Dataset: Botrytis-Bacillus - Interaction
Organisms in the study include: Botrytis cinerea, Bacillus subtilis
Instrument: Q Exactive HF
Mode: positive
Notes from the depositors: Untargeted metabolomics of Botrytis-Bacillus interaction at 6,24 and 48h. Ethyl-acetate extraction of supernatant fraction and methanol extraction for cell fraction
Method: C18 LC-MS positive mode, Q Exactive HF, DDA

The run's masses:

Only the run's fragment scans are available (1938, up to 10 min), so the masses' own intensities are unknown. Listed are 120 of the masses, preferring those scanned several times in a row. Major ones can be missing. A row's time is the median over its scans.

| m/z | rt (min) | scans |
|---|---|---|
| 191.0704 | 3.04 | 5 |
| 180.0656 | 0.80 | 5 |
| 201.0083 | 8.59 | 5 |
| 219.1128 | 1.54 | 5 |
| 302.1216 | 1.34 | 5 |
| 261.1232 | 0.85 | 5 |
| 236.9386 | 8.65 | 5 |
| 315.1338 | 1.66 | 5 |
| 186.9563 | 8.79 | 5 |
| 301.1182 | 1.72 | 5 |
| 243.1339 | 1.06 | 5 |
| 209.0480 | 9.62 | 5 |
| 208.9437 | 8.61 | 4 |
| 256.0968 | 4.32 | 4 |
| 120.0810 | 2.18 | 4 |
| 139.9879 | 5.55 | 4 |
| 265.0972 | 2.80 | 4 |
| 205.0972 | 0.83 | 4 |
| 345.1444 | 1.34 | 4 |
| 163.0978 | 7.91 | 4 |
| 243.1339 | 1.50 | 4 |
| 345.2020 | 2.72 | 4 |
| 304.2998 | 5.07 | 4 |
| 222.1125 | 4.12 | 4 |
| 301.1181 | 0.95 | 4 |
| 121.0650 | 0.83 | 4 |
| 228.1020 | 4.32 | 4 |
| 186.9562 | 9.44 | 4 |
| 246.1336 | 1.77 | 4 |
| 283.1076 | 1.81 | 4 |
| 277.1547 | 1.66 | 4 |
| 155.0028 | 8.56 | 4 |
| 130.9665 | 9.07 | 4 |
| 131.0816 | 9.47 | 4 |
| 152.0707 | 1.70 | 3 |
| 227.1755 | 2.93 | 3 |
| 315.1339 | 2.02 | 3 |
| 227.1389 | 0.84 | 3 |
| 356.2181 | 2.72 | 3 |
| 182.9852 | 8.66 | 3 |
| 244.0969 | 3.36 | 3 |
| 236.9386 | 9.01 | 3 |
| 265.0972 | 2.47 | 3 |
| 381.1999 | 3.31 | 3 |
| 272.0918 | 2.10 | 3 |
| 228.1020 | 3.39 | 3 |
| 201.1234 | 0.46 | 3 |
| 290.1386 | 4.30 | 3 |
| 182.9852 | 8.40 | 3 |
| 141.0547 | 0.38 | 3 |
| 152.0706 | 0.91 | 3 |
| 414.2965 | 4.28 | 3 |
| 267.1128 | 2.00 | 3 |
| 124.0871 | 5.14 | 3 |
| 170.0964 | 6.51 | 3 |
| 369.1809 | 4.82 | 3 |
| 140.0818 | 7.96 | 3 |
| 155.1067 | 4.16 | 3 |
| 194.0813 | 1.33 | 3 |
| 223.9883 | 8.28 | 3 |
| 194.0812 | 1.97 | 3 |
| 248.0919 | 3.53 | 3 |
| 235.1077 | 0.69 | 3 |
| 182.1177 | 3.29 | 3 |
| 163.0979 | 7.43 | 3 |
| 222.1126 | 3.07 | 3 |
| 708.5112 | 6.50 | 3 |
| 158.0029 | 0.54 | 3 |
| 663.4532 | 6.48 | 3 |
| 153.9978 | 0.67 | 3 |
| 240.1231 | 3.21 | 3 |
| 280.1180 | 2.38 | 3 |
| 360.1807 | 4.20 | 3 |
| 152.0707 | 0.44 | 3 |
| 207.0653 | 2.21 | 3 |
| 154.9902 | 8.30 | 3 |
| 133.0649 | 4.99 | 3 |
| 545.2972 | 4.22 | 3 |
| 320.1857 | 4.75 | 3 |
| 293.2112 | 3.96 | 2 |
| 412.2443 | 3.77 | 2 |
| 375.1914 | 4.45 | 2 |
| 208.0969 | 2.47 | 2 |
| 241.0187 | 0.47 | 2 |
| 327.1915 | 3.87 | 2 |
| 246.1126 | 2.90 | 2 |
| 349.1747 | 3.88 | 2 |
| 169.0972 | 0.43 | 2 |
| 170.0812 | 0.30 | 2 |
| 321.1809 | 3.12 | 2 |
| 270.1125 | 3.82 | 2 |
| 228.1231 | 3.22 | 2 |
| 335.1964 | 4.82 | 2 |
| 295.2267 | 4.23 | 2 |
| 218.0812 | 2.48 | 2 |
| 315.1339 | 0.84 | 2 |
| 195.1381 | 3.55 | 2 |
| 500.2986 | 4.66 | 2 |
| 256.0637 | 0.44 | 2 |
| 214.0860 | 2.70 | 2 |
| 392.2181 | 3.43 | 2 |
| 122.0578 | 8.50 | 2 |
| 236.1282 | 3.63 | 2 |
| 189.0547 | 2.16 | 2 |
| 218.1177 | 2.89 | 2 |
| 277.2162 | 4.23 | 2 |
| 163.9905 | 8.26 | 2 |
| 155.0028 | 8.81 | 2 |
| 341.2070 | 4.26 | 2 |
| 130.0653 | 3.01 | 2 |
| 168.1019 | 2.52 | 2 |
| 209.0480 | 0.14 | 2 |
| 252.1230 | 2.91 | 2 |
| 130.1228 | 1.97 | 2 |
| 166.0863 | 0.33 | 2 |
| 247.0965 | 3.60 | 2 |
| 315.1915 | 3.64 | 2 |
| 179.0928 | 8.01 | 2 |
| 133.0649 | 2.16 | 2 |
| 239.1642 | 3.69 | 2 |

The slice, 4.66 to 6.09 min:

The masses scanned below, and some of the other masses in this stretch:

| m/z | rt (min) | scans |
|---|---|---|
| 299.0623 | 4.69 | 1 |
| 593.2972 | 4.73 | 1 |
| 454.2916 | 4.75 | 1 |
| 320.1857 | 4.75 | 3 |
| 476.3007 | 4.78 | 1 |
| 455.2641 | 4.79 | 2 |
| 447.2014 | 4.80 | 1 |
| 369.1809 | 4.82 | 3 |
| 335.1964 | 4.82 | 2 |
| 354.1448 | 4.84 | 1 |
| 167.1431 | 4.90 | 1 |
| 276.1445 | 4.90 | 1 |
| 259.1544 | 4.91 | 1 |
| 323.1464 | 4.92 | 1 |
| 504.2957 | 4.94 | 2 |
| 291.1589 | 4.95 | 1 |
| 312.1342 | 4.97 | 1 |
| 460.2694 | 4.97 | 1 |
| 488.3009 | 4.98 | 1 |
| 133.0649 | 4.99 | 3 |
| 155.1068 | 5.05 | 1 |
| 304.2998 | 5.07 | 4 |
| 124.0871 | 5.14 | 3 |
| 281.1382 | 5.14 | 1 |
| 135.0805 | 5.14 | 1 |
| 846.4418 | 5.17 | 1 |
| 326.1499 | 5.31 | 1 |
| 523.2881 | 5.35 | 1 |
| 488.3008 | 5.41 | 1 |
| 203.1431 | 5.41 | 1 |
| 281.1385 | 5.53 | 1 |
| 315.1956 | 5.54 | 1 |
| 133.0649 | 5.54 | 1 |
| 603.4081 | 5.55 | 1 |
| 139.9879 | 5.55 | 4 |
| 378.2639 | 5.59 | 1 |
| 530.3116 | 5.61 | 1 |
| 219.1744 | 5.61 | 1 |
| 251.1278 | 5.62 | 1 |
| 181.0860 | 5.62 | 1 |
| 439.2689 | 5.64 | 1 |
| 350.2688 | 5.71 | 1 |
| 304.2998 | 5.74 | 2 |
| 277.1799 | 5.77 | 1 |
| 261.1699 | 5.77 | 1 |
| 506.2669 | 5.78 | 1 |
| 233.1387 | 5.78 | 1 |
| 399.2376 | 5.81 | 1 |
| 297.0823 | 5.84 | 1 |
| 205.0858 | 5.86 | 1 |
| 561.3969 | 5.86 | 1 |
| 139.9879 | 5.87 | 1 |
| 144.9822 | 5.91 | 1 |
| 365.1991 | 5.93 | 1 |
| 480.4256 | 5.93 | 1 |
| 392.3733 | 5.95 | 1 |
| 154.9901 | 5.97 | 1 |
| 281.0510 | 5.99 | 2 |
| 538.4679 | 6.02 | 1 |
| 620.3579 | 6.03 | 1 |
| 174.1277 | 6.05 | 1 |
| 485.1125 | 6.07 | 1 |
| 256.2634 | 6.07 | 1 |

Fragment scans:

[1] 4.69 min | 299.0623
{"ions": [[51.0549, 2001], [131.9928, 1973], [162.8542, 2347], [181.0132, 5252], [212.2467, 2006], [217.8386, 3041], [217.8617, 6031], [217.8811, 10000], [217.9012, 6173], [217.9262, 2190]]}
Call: Reads as inorganic or metal-containing ion. (p = 0.65)

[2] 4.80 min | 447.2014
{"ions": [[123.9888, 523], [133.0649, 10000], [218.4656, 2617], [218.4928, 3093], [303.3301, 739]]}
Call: Best ion formula, uncertain: C24H31O8+. (p = 0.89)

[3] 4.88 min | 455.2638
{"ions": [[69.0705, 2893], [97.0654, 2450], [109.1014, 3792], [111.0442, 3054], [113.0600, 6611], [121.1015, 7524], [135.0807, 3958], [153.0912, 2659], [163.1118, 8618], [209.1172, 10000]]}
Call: Assigned product ions: 209.1172 C12H17O3+, 163.1118 C11H15O+, 121.1015 C9H13+, 113.0600 C6H9O2+. Likely formula C24H38O8 ([M+H]+, ion C24H39O8+). (p = 0.77).
Ranked candidates: 0.11 Botcinin b, CCCCCCC(O)C=CC(=O)OC1C(C)OC2(C)C(OC(C)=O)C(C)C(=O)OC2C1C as [M+H]+ | 0.06 CCCCCCC(O)C=CC(=O)OC1C(C)C(O)C2(C)OC1(C)C1(C)OC(=O)C(C)C2O1 as [M+H]+ | 0.04 3-O-acetylhomobotcinolide, CCCCCCC(O)C=CC(=O)OC1C(C)OC(=O)C(C)C(OC(C)=O)C(C)(O)C(O)C1C as [M+H-H2O]+ | 0.79 none of these

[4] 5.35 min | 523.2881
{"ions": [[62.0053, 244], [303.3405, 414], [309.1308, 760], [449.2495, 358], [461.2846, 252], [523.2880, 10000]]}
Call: Composition C26H44NaO9+; not identified further.

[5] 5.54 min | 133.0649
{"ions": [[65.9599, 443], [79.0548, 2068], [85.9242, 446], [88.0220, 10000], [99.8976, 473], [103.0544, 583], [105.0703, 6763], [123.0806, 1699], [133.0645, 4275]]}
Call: Mass differences fit CO to 105.0703. Assigned ions: 105.0703 C8H9+, 79.0548 C6H7+. Composition C9H9O+; not identified further.

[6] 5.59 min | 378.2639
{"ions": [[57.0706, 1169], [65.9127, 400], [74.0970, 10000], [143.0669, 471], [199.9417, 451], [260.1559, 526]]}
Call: Assigned ions: 74.0970 C4H12N+, 57.0706 C4H9+. Composition C22H36NO4+; not identified further. (p = 0.91).
Ranked candidates for C22H35NO4 [M+H]+: 0.42 4-[11-(butylamino)-11-oxoundecoxy]benzoic acid, CCCCNC(=O)CCCCCCCCCCOc1ccc(C(=O)O)cc1 | 0.58 none of these

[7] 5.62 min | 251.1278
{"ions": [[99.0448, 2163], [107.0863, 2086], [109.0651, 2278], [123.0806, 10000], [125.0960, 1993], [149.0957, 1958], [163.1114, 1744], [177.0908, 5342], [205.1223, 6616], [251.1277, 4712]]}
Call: Mass differences fit CH2O2 to 205.1223. Fragment formulas: 205.1223 C13H17O2+, 123.0806 C8H11O+. Likely formula C14H18O4 ([M+H]+, ion C14H19O4+). (p = 0.81)

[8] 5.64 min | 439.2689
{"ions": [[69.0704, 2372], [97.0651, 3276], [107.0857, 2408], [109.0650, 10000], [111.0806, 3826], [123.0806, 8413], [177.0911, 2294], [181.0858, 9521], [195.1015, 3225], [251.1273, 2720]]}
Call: Fragment formulas: 181.0858 C10H13O3+, 123.0806 C8H11O+, 111.0806 C7H11O+, 109.0650 C7H9O+. Composition C24H39O7+; not identified further. (p = 1.00)

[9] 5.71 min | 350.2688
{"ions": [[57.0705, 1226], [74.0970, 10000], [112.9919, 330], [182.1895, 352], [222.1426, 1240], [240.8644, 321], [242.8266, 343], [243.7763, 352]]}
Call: Assigned ions: 74.0970 C4H12N+, 57.0705 C4H9+. Composition C21H36NO3+; not identified further. (p = 0.99)

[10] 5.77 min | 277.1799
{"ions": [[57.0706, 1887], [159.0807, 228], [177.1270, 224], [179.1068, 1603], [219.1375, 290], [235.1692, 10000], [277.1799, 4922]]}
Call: Mass differences fit C2H2O to 235.1692. Fragment formulas: 235.1692 C15H23O2+, 57.0706 C4H9+. [M+H]+ of C17H24O3; a weak lead is (2,6-ditert-butyl-4-formylphenyl) acetate, CC(=O)Oc1c(C(C)(C)C)cc(C=O)cc1C(C)(C)C or something close to it. (p = 0.51).
Ranked candidates for C17H24O3 [M+H]+: 0.21 (2,6-ditert-butyl-4-formylphenyl) acetate, CC(=O)Oc1c(C(C)(C)C)cc(C=O)cc1C(C)(C)C | 0.05 (2,4-ditert-butyl-6-formylphenyl) acetate, CC(=O)Oc1c(C=O)cc(C(C)(C)C)cc1C(C)(C)C | 0.03 (3,6-ditert-butyl-2-formylphenyl) acetate, CC(=O)Oc1c(C(C)(C)C)ccc(C(C)(C)C)c1C=O | 0.03 CC(=O)OC=C1C=C(C(C)(C)C)C(=O)C(C(C)(C)C)=C1 | 0.68 none of these

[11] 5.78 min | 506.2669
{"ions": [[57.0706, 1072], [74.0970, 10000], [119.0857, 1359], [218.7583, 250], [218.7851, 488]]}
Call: Ranked ion formulas (unconfirmed): C27H41NO6P+ 0.56. The first would be C27H40NO6P as [M+H]+. If C27H41NO6P+: assigned product ions: 119.0857 C9H11+, 74.0970 C4H12N+, 57.0706 C4H9+. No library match.

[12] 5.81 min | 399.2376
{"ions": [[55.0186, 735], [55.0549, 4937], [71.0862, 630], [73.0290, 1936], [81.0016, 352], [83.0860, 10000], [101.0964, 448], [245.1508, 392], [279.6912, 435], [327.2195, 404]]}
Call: Assigned ions: 101.0964 C6H13O+, 83.0860 C6H11+, 73.0290 C3H5O2+, 71.0862 C5H11+, 55.0549 C4H7+, 55.0186 C3H3O+. Likely formula C21H34O7 ([M+H]+, ion C21H35O7+). (p = 0.76)

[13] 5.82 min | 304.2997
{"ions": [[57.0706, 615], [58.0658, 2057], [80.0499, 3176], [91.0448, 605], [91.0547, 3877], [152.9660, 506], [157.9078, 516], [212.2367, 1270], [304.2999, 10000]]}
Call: Fragments: 91.0547 C7H7+, 80.0499 C5H6N+, 58.0658 C3H8N+. [M]+ of C21H38N; a weak lead is Benzododecinium, CCCCCCCCCCCC[N+](C)(C)Cc1ccccc1 or something close to it. (p = 0.69)

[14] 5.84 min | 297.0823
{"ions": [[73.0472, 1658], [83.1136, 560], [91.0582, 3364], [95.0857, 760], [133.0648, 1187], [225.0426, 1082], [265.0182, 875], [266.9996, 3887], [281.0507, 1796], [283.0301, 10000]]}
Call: Probably not a sample metabolite as such: iron adduct ion, FeC10H25O4S+. (p = 0.68)

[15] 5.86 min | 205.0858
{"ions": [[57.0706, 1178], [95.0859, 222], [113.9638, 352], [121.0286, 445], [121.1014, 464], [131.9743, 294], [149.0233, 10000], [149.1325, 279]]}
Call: Mass differences fit C4H8 to 149.0233. Assigned ions: 149.0233 C8H5O3+, 121.1014 C9H13+, 121.0286 C7H5O2+, 57.0706 C4H9+. [M+H-H2O]+ of C12H14O4; best candidate, uncertain: Monobutyl phthalate, CCCCOC(=O)c1ccccc1C(=O)O. (p = 0.56).
Ranked candidates for C12H14O4 [M+H-H2O]+: 0.56 Monobutyl phthalate, CCCCOC(=O)c1ccccc1C(=O)O | 0.44 none of these

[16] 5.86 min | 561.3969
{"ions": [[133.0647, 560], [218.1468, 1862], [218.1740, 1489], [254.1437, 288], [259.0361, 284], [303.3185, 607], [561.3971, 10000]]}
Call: Composition C28H58NaO9+; not identified further. This ion alone may not settle the call.

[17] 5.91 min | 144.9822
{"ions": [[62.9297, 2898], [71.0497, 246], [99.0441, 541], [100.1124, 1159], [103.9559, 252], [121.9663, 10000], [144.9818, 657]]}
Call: Reads as inorganic or metal-containing ion. (p = 0.80)

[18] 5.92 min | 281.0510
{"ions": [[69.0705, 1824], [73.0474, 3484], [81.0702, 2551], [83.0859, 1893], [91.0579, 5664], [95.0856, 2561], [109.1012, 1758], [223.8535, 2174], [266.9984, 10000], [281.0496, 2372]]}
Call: Reads as siloxane background ion. (p = 0.95)

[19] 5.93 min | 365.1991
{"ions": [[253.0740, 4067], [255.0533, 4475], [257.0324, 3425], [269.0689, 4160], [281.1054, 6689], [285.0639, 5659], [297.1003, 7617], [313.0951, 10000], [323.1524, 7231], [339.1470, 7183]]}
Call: Probably not a sample metabolite as such: iron adduct ion, FeC16H37O5+. (p = 0.78)

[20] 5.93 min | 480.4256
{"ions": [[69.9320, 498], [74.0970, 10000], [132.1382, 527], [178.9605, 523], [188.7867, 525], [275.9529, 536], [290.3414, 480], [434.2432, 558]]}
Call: Best ion formula, uncertain: C26H58NO6+. A better scan would help confirm this. (p = 0.85)

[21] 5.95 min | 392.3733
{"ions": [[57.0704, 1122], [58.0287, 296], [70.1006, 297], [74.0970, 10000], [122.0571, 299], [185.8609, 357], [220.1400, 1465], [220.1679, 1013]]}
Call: Best ion formula, uncertain: C22H50NO4+. A better scan would help confirm this. (p = 0.82)

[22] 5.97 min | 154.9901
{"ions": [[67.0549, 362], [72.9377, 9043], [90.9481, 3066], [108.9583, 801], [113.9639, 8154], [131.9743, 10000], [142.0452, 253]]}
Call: Reads as inorganic or metal-containing ion. (p = 0.80)

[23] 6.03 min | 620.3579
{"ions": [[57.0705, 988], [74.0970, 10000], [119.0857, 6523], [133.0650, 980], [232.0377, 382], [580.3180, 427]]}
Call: Small ions: 119.0857 C9H11+, 74.0970 C4H12N+. Ranked ion formulas (unconfirmed): C37H50NO7+ 0.47. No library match.

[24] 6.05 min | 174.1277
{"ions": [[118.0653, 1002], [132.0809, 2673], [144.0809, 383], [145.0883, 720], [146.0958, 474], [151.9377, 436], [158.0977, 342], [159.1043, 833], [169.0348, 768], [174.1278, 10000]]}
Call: Mass differences fit C2H4 to 146.0958, C3H6 to 132.0809, C4H8 to 118.0653. Assigned product ions: 146.0958 C10H12N+, 132.0809 C9H10N+, 118.0653 C8H8N+. [M+H]+ of C12H15N, probably 2,2,4-Trimethyl-1,2-dihydroquinoline, CC1=CC(C)(C)Nc2ccccc21. (p = 0.84). Likely class: Quinolines and derivatives.
Ranked candidates for C12H15N [M+H]+: 0.84 2,2,4-Trimethyl-1,2-dihydroquinoline, CC1=CC(C)(C)Nc2ccccc21 | 0.16 none of these

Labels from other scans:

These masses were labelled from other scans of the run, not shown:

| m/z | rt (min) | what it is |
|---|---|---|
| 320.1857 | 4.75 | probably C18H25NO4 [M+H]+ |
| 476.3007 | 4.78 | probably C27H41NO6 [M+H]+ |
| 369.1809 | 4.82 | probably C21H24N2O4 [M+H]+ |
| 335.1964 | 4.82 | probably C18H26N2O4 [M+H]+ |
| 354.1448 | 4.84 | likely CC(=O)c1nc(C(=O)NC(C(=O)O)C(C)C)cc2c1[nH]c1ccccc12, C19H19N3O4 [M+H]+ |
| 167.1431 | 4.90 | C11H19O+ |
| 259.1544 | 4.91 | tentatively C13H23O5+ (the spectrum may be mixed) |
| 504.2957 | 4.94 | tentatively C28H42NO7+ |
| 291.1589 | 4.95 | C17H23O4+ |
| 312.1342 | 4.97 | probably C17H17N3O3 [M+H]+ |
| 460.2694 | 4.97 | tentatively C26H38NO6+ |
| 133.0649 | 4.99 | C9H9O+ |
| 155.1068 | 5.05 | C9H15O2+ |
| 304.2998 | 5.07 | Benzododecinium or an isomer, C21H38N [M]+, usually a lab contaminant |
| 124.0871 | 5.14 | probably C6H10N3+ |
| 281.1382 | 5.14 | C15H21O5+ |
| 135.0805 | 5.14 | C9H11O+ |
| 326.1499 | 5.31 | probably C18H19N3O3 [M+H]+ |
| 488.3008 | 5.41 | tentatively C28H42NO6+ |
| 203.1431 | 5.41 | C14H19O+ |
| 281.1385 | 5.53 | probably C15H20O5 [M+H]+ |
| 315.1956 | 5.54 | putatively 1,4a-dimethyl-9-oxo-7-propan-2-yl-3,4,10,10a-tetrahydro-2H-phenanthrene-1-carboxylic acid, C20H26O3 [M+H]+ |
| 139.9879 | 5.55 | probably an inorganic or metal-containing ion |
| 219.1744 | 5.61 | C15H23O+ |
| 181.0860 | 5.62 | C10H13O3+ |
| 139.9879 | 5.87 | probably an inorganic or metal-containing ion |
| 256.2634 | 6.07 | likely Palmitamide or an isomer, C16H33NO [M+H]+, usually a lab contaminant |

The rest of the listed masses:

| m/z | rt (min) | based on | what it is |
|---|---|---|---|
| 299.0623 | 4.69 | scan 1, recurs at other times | probably an inorganic or metal-containing ion (perhaps background, or a peak's tail) |
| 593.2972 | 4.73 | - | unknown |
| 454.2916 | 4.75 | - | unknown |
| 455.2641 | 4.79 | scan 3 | probably C24H38O8 [M+H]+ |
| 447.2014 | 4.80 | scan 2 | tentatively C24H31O8+ |
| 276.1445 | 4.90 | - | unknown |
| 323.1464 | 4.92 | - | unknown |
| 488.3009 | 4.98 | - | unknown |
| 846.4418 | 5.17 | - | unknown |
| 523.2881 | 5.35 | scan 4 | probably C26H44NaO9+ |
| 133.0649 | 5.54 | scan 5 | probably C9H9O+ |
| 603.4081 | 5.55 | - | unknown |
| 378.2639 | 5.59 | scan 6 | C22H36NO4+ |
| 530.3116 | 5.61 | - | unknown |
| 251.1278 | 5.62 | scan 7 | probably C14H18O4 [M+H]+ |
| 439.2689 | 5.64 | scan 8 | C24H39O7+ |
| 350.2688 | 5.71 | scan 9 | C21H36NO3+ |
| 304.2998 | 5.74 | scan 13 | tentatively Benzododecinium or an isomer, C21H38N [M]+, usually a lab contaminant |
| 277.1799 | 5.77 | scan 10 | tentatively (2,6-ditert-butyl-4-formylphenyl) acetate or an isomer, C17H24O3 [M+H]+, usually a lab contaminant |
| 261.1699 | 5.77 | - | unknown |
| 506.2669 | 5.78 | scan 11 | unknown |
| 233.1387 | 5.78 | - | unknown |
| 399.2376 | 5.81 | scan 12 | probably C21H34O7 [M+H]+ |
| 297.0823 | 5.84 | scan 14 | probably an iron adduct ion |
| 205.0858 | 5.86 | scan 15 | tentatively Monobutyl phthalate, C12H14O4 [M+H-H2O]+, usually a lab contaminant |
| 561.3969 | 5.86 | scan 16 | probably C28H58NaO9+ |
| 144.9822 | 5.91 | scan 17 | probably an inorganic or metal-containing ion |
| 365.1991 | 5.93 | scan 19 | probably an iron adduct ion |
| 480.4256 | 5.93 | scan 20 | tentatively C26H58NO6+ |
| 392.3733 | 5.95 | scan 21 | tentatively C22H50NO4+ |
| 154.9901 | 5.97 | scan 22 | probably an inorganic or metal-containing ion |
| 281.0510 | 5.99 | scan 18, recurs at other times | probably a siloxane background ion (perhaps background, or a peak's tail) |
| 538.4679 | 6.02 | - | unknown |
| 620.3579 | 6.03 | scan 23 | unknown |
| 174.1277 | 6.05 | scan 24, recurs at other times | likely 2,2,4-Trimethyl-1,2-dihydroquinoline, C12H15N [M+H]+, usually a lab contaminant (perhaps background, or a peak's tail) |
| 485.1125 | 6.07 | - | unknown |